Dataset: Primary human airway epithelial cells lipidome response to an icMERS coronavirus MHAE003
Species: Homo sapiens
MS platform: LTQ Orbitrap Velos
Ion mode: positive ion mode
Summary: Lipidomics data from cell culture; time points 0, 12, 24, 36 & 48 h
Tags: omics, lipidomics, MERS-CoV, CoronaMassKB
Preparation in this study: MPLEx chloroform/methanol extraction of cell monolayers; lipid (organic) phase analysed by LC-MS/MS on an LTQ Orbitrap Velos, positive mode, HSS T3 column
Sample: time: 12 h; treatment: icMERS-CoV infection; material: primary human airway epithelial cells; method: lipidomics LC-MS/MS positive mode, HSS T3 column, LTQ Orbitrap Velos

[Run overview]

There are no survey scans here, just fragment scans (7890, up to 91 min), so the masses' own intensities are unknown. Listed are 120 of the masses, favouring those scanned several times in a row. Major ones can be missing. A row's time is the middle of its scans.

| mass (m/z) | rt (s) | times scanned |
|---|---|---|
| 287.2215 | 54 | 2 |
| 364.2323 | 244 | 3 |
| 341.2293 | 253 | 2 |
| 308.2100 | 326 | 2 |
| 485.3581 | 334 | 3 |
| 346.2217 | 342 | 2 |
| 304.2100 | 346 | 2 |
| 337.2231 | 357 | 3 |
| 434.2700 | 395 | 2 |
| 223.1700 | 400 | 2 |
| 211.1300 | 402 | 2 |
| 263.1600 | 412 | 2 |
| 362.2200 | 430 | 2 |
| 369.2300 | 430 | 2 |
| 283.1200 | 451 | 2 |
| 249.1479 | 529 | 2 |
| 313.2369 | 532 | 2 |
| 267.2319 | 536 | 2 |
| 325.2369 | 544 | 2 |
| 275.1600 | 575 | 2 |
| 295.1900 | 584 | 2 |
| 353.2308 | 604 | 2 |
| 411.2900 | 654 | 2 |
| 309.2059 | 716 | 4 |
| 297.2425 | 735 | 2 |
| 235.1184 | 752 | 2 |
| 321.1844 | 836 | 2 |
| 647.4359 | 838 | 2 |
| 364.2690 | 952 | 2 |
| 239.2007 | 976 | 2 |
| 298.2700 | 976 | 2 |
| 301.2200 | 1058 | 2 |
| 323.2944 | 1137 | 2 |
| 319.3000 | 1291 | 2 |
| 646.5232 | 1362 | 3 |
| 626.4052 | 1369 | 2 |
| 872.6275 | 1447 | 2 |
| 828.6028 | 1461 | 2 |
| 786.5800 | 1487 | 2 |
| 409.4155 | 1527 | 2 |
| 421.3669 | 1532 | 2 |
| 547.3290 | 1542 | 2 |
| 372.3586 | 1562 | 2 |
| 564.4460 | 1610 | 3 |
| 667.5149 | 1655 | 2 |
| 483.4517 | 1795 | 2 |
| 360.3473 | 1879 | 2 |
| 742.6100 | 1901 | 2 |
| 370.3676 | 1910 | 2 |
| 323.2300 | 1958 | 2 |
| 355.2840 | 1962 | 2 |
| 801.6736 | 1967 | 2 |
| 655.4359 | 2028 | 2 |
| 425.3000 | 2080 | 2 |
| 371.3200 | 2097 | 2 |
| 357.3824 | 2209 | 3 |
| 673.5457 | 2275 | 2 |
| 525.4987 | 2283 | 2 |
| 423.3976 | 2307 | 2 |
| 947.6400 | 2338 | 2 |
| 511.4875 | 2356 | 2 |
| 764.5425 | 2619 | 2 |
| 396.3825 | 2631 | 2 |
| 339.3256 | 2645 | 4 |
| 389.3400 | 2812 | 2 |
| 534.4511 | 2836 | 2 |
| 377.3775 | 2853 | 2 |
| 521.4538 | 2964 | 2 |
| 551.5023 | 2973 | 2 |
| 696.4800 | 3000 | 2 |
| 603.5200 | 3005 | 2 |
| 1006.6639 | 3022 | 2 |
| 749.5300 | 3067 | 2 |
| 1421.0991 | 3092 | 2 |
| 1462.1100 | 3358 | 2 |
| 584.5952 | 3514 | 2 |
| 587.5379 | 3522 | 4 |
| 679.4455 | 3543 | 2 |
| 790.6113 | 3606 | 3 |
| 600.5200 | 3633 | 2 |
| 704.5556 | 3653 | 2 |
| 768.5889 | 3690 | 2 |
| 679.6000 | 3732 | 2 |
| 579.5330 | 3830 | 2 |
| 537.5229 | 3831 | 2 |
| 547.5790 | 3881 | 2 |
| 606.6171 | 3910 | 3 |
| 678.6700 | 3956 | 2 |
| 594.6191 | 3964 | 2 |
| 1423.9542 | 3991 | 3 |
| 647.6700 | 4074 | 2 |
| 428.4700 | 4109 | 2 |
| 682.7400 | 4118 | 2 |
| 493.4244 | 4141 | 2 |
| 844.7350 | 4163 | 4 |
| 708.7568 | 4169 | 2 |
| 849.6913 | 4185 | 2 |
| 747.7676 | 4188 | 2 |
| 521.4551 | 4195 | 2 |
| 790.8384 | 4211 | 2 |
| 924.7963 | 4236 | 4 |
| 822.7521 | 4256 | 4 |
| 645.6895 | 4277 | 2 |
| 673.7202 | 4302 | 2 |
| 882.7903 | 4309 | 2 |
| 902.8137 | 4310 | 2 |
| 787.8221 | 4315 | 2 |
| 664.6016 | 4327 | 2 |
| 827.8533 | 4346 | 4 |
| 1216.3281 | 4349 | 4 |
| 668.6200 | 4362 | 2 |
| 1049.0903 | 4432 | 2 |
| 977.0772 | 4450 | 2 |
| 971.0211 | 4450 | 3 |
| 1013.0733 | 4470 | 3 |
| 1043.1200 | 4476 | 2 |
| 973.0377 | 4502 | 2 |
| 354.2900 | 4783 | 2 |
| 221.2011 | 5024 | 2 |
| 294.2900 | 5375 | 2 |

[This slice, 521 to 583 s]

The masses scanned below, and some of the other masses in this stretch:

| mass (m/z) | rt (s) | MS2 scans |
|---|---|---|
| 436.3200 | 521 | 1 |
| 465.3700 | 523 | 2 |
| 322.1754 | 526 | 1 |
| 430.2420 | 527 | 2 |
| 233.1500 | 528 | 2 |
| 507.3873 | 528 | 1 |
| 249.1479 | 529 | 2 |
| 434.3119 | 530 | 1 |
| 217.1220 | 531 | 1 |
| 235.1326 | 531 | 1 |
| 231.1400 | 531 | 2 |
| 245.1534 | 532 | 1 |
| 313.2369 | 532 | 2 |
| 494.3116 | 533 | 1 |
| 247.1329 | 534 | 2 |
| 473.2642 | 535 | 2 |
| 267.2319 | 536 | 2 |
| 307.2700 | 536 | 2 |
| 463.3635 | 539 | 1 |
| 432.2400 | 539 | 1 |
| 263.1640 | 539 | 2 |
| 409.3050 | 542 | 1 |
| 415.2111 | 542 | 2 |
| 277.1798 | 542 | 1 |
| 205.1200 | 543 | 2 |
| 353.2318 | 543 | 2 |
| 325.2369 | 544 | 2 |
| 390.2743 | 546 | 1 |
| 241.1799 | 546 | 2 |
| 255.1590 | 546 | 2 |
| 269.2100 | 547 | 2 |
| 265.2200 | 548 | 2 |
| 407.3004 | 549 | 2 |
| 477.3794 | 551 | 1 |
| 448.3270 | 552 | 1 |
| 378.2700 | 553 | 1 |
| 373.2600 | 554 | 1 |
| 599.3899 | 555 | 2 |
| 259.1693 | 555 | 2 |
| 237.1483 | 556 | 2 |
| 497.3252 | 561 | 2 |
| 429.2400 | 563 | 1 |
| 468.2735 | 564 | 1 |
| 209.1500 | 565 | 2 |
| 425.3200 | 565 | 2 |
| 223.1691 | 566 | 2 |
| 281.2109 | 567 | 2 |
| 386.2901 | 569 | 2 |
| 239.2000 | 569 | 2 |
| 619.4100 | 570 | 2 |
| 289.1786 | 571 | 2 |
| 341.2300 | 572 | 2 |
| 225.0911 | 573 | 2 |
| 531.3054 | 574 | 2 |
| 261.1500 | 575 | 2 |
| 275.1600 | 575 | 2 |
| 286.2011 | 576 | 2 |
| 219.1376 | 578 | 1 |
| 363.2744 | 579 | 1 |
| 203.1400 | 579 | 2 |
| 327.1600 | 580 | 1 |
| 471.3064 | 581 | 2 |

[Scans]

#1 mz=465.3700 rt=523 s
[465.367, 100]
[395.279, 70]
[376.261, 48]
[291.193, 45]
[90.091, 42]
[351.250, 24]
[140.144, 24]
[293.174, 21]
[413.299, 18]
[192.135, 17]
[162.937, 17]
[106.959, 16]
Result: Ion formula probably C30H50NaO2+.

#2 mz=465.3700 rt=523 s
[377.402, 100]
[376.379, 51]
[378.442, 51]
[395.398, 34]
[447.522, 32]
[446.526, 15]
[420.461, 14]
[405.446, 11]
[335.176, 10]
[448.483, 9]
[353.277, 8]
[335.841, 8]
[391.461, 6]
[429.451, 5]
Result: Ion formula probably C30H50NaO2+. Some main peaks are unassigned, so the spectrum may be mixed.

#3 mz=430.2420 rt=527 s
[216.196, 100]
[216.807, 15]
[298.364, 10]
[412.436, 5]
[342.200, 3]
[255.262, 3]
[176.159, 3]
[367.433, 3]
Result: Likely COC(=O)CCC(=O)OCCN1C(C)(C)CC(OC(=O)CCC(=O)OC)CC1(C)C (C21H35NO8, [M+H]+). A better scan would help confirm this.
Structure candidates for C21H35NO8 [M+H]+, most likely first: COC(=O)CCC(=O)OCCN1C(C)(C)CC(OC(=O)CCC(=O)OC)CC1(C)C 0.73; something else 0.27
Peaks: 216.196 C12H26NO2+

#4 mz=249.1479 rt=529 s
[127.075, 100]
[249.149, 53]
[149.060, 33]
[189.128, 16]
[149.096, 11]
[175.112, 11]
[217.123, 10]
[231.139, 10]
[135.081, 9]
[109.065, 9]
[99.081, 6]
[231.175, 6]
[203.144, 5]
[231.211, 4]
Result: Composition C15H21O3+; not identified further.
Peaks: 99.081 C6H11O+; 109.065 C7H9O+; 127.075 C7H11O2+; 135.081 C9H11O+; 149.060 C9H9O2+; 149.096 C10H13O+; 175.112 C12H15O+; 189.128 C13H17O+; 203.144 C14H19O+; 217.123 C14H17O2+; 231.139 C15H19O2+; 249.149 C15H21O3+ precursor

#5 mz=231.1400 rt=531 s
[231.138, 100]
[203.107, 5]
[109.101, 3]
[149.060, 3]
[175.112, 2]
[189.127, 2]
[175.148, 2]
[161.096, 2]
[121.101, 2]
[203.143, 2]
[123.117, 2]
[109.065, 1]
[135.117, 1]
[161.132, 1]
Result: Composition C15H19O2+; not identified further.
Peaks: 109.065 C7H9O+; 109.101 C8H13+; 121.101 C9H13+; 123.117 C9H15+; 135.117 C10H15+; 149.060 C9H9O2+; 161.096 C11H13O+; 161.132 C12H17+; 175.112 C12H15O+; 175.148 C13H19+; 189.127 C13H17O+; 203.107 C13H15O2+; 203.143 C14H19O+; 231.138 C15H19O2+ precursor

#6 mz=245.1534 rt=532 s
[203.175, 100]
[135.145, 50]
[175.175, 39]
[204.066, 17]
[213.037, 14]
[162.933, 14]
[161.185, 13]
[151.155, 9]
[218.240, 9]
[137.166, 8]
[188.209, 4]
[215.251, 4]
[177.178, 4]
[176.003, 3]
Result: Ion formula probably C16H21O2+. A better scan would help confirm this. Some main peaks are unassigned, so the spectrum may be mixed.

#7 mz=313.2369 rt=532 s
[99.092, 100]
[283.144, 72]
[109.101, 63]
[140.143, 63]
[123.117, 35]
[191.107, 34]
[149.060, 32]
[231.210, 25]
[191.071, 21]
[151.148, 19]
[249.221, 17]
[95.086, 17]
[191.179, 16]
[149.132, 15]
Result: Ion formula probably C18H33O4+. The call may need more than this one scan.

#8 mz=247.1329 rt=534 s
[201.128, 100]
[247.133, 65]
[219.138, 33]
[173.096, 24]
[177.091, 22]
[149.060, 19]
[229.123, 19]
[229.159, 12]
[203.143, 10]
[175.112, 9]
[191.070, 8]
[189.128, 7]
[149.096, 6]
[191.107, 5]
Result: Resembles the [M+H-H2O]+ spectrum of parthenolide (C=C1C(=O)OC2C1CCC(C)=CCCC1(C)OC21, m/z 231.1380); the precursor differs by +O. (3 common, 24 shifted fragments) Ion formula C15H19O3+. The link is tentative.
Peaks: 149.060 C9H9O2+; 149.096 C10H13O+; 173.096 C12H13O+; 175.112 C12H15O+; 177.091 C11H13O2+; 189.128 C13H17O+; 191.070 C11H11O3+; 191.107 C12H15O2+; 201.128 C14H17O+; 203.143 C14H19O+; 219.138 C14H19O2+; 229.123 C15H17O2+; 247.133 C15H19O3+ precursor

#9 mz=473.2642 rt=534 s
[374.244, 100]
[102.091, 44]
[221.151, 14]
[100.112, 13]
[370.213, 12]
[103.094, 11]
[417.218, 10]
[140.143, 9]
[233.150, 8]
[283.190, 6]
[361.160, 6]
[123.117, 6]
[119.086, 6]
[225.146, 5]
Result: Small ions: 140.143 C9H18N+, 123.117 C9H15+, 119.086 C9H11+, 102.091 C5H12NO+, 100.112 C6H14N+. No formula scored well. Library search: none.

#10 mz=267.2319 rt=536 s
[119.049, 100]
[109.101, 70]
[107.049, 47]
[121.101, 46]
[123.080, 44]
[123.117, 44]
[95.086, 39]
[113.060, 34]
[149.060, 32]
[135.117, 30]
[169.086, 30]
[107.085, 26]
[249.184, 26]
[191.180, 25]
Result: Likely formula C17H30O2 ([M+H]+, ion C17H31O2+).
Peaks: 95.086 C7H11+; 107.049 C7H7O+; 107.085 C8H11+; 109.101 C8H13+; 113.060 C6H9O2+; 121.101 C9H13+; 123.080 C8H11O+; 123.117 C9H15+; 135.117 C10H15+; 191.180 C14H23+

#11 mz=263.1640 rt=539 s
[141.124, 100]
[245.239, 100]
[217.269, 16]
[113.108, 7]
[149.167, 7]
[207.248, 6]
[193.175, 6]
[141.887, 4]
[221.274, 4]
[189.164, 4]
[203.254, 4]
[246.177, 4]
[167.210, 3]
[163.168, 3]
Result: Composition C16H23O3+; not identified further. A better scan would help confirm this. Some main peaks are unassigned, so the spectrum may be mixed.

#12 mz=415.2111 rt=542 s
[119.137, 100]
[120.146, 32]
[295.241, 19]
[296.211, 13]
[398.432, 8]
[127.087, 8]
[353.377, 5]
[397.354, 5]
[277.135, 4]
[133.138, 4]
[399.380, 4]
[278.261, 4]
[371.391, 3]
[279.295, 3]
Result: Ion formula probably C24H31O6+. This ion alone may not settle the call. Some main peaks are unassigned, so the spectrum may be mixed.

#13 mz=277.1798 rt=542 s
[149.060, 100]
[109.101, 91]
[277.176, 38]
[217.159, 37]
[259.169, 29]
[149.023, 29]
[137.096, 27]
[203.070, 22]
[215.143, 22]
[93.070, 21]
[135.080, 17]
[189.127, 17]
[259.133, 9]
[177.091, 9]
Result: Composition C17H25O3+; not identified further.
Peaks: 93.070 C7H9+; 109.101 C8H13+; 135.080 C9H11O+; 137.096 C9H13O+; 149.023 C8H5O3+; 149.060 C9H9O2+; 177.091 C11H13O2+; 189.127 C13H17O+; 215.143 C15H19O+; 217.159 C15H21O+; 259.169 C17H23O2+

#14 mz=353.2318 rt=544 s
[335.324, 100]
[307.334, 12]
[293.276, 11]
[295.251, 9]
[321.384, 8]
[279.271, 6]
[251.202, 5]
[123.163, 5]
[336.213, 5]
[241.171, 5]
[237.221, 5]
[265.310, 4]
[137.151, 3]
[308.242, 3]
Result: Composition C20H33O5+; not identified further. A better scan would help confirm this. Some main peaks are unassigned, so the spectrum may be mixed.

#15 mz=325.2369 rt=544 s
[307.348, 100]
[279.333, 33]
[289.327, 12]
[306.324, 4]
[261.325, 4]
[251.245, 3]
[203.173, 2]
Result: Composition C19H33O4+; not identified further. A better scan would help confirm this. Some main peaks are unassigned, so the spectrum may be mixed.

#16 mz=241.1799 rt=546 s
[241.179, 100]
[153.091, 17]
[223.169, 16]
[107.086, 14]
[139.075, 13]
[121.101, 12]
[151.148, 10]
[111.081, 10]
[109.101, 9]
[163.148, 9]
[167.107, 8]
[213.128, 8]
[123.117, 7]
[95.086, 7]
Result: Composition C14H25O3+; not identified further.
Peaks: 95.086 C7H11+; 107.086 C8H11+; 109.101 C8H13+; 111.081 C7H11O+; 121.101 C9H13+; 123.117 C9H15+; 139.075 C8H11O2+; 151.148 C11H19+; 153.091 C9H13O2+; 163.148 C12H19+; 167.107 C10H15O2+; 223.169 C14H23O2+; 241.179 C14H25O3+ precursor

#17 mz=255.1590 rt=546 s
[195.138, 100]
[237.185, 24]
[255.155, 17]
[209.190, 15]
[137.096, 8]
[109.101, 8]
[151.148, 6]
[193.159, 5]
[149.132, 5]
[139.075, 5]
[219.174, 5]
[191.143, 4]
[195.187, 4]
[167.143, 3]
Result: Likely formula C14H22O4 ([M+H]+, ion C14H23O4+). A better scan would help confirm this.
Peaks: 109.101 C8H13+; 137.096 C9H13O+; 139.075 C8H11O2+; 149.132 C11H17+; 151.148 C11H19+; 191.143 C13H19O+; 193.159 C13H21O+; 195.138 C12H19O2+

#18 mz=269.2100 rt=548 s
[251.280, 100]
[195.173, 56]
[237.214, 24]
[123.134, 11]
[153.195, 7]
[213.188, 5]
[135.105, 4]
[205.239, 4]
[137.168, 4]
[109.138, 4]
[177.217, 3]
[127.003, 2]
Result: Composition C16H29O3+; not identified further. A better scan would help confirm this. Some main peaks are unassigned, so the spectrum may be mixed.

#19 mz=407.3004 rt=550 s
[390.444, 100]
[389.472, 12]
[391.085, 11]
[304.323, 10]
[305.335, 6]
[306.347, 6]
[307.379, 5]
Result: Ion formula probably C22H39N4O3+. A better scan would help confirm this. Some main peaks are unassigned, so the spectrum may be mixed.

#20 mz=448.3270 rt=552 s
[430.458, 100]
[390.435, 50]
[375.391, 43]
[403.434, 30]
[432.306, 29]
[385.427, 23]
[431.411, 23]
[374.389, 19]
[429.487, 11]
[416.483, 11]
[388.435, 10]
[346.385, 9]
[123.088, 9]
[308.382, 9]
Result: Ion formula probably C24H42N5O3+. This ion alone may not settle the call. Some main peaks are unassigned, so the spectrum may be mixed.

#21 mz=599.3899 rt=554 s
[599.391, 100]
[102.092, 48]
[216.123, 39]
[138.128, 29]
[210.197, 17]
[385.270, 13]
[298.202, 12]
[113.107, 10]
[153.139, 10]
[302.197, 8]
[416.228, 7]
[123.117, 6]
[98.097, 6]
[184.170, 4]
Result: Small ions: 153.139 C9H17N2+, 138.128 C9H16N+, 123.117 C9H15+, 113.107 C6H13N2+, 102.092 C5H12NO+, 98.097 C6H12N+. Formula candidates: C31H55N2O9+, score 0.35. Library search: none.

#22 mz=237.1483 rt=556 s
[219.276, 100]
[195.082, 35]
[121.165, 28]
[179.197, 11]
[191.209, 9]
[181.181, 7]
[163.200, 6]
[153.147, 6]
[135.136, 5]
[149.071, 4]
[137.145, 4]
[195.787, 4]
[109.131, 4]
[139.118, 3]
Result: Ion formula probably C14H21O3+. A better scan would help confirm this. Some main peaks are unassigned, so the spectrum may be mixed.

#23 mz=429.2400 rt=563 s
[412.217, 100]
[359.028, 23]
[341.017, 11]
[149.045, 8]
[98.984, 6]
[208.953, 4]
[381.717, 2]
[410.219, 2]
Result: Reads as siloxane background ion. A better scan would help confirm this.

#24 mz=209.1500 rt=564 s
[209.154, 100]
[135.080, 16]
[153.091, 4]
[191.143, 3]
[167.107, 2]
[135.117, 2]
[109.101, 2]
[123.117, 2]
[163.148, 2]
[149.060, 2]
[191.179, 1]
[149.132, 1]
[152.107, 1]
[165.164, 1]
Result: No formula scored well. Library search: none.

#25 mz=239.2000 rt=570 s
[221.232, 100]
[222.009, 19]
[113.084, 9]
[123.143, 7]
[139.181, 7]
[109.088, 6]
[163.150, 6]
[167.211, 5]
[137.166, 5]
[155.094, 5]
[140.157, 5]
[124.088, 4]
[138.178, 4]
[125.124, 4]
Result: Ion formula probably C15H27O2+. A better scan would help confirm this. Some main peaks are unassigned, so the spectrum may be mixed.

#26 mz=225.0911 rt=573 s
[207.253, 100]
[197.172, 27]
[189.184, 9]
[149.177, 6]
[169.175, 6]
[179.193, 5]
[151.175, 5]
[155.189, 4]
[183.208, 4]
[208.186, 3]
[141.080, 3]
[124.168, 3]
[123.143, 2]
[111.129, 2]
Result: Composition C15H13O2+; not identified further. A better scan would help confirm this. Some main peaks are unassigned, so the spectrum may be mixed.

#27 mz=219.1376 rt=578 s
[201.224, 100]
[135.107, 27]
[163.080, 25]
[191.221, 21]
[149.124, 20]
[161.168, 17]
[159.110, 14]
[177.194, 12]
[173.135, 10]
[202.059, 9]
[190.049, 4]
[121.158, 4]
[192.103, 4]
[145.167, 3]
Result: Composition C14H19O2+; not identified further. A better scan would help confirm this. Some main peaks are unassigned, so the spectrum may be mixed.

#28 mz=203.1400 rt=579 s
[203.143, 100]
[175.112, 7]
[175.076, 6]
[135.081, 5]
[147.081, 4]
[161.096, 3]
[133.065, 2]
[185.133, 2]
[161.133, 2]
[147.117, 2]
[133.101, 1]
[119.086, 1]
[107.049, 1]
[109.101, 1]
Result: Small ions: 161.133 C12H17+, 147.117 C11H15+, 133.101 C10H13+, 109.101 C8H13+. No formula scored well. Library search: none.

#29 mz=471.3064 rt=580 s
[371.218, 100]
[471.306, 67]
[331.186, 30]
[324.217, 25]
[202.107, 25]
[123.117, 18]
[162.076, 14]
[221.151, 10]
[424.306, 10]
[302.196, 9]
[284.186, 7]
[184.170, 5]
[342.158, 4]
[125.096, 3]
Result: Ion formula probably C24H43N2O7+.
Peaks: 123.117 C9H15+; 162.076 C6H12NO4+; 184.170 C11H22NO+; 202.107 C9H16NO4+; 284.186 C15H26NO4+; 302.196 C15H28NO5+; 324.217 C18H30NO4+; 331.186 C15H27N2O6+; 371.218 C18H31N2O6+; 471.306 C24H43N2O7+ precursor

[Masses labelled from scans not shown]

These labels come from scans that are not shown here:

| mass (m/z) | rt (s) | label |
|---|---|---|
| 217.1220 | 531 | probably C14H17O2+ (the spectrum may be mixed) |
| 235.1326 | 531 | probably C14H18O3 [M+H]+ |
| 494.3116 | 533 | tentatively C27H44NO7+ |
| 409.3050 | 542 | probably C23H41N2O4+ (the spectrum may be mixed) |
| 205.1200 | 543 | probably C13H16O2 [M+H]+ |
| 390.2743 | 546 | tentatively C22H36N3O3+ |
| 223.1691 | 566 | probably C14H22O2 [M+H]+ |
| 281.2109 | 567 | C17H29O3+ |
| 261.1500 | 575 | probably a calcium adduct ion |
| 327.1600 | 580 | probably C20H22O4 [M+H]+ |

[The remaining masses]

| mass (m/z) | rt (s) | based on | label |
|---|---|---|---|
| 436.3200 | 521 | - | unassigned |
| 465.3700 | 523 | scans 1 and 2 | tentatively C30H50NaO2+ |
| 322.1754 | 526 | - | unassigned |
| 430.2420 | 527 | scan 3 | likely COC(=O)CCC(=O)OCCN1C(C)(C)CC(OC(=O)CCC(=O)OC)CC1(C)C, C21H35NO8 [M+H]+, usually a lab contaminant |
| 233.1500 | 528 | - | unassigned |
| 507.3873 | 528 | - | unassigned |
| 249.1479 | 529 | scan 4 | C15H21O3+ |
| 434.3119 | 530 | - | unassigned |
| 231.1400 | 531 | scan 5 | C15H19O2+ |
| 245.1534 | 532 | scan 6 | tentatively C16H21O2+ (the spectrum may be mixed) |
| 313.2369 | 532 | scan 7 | tentatively C18H33O4+ |
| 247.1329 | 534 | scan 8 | C15H19O3+ |
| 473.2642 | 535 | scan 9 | unassigned |
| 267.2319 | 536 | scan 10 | probably C17H30O2 [M+H]+ |
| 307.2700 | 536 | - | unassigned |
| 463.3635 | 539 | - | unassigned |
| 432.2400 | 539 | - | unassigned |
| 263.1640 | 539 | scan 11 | probably C16H23O3+ (the spectrum may be mixed) |
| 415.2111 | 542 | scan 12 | tentatively C24H31O6+ (the spectrum may be mixed) |
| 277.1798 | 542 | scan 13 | C17H25O3+ |
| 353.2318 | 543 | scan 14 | probably C20H33O5+ (the spectrum may be mixed) |
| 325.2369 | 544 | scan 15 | probably C19H33O4+ (the spectrum may be mixed) |
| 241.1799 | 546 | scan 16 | C14H25O3+ |
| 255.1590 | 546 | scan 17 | probably C14H22O4 [M+H]+ |
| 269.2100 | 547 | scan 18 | probably C16H29O3+ (the spectrum may be mixed) |
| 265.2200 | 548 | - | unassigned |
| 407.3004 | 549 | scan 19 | tentatively C22H39N4O3+ (the spectrum may be mixed) |
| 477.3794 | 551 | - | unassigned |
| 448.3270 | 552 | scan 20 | tentatively C24H42N5O3+ (the spectrum may be mixed) |
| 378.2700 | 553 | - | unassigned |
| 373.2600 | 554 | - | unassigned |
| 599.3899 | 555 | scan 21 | unassigned |
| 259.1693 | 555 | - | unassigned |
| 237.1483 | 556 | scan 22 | tentatively C14H21O3+ (the spectrum may be mixed) |
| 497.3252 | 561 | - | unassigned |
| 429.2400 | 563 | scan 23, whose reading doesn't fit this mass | unassigned |
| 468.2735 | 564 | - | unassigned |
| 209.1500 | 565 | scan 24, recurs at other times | unassigned (perhaps background, or a peak's tail) |
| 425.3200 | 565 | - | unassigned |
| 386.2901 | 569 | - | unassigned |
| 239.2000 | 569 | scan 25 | tentatively C15H27O2+ (the spectrum may be mixed) |
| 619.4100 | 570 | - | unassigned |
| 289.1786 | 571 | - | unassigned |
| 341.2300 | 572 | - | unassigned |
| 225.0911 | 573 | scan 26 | probably C15H13O2+ (the spectrum may be mixed) |
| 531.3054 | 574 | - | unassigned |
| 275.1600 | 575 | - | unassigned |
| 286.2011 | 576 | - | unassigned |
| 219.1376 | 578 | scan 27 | probably C14H19O2+ (the spectrum may be mixed) |
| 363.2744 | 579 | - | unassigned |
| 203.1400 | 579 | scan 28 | unassigned |
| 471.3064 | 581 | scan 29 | tentatively C24H43N2O7+ |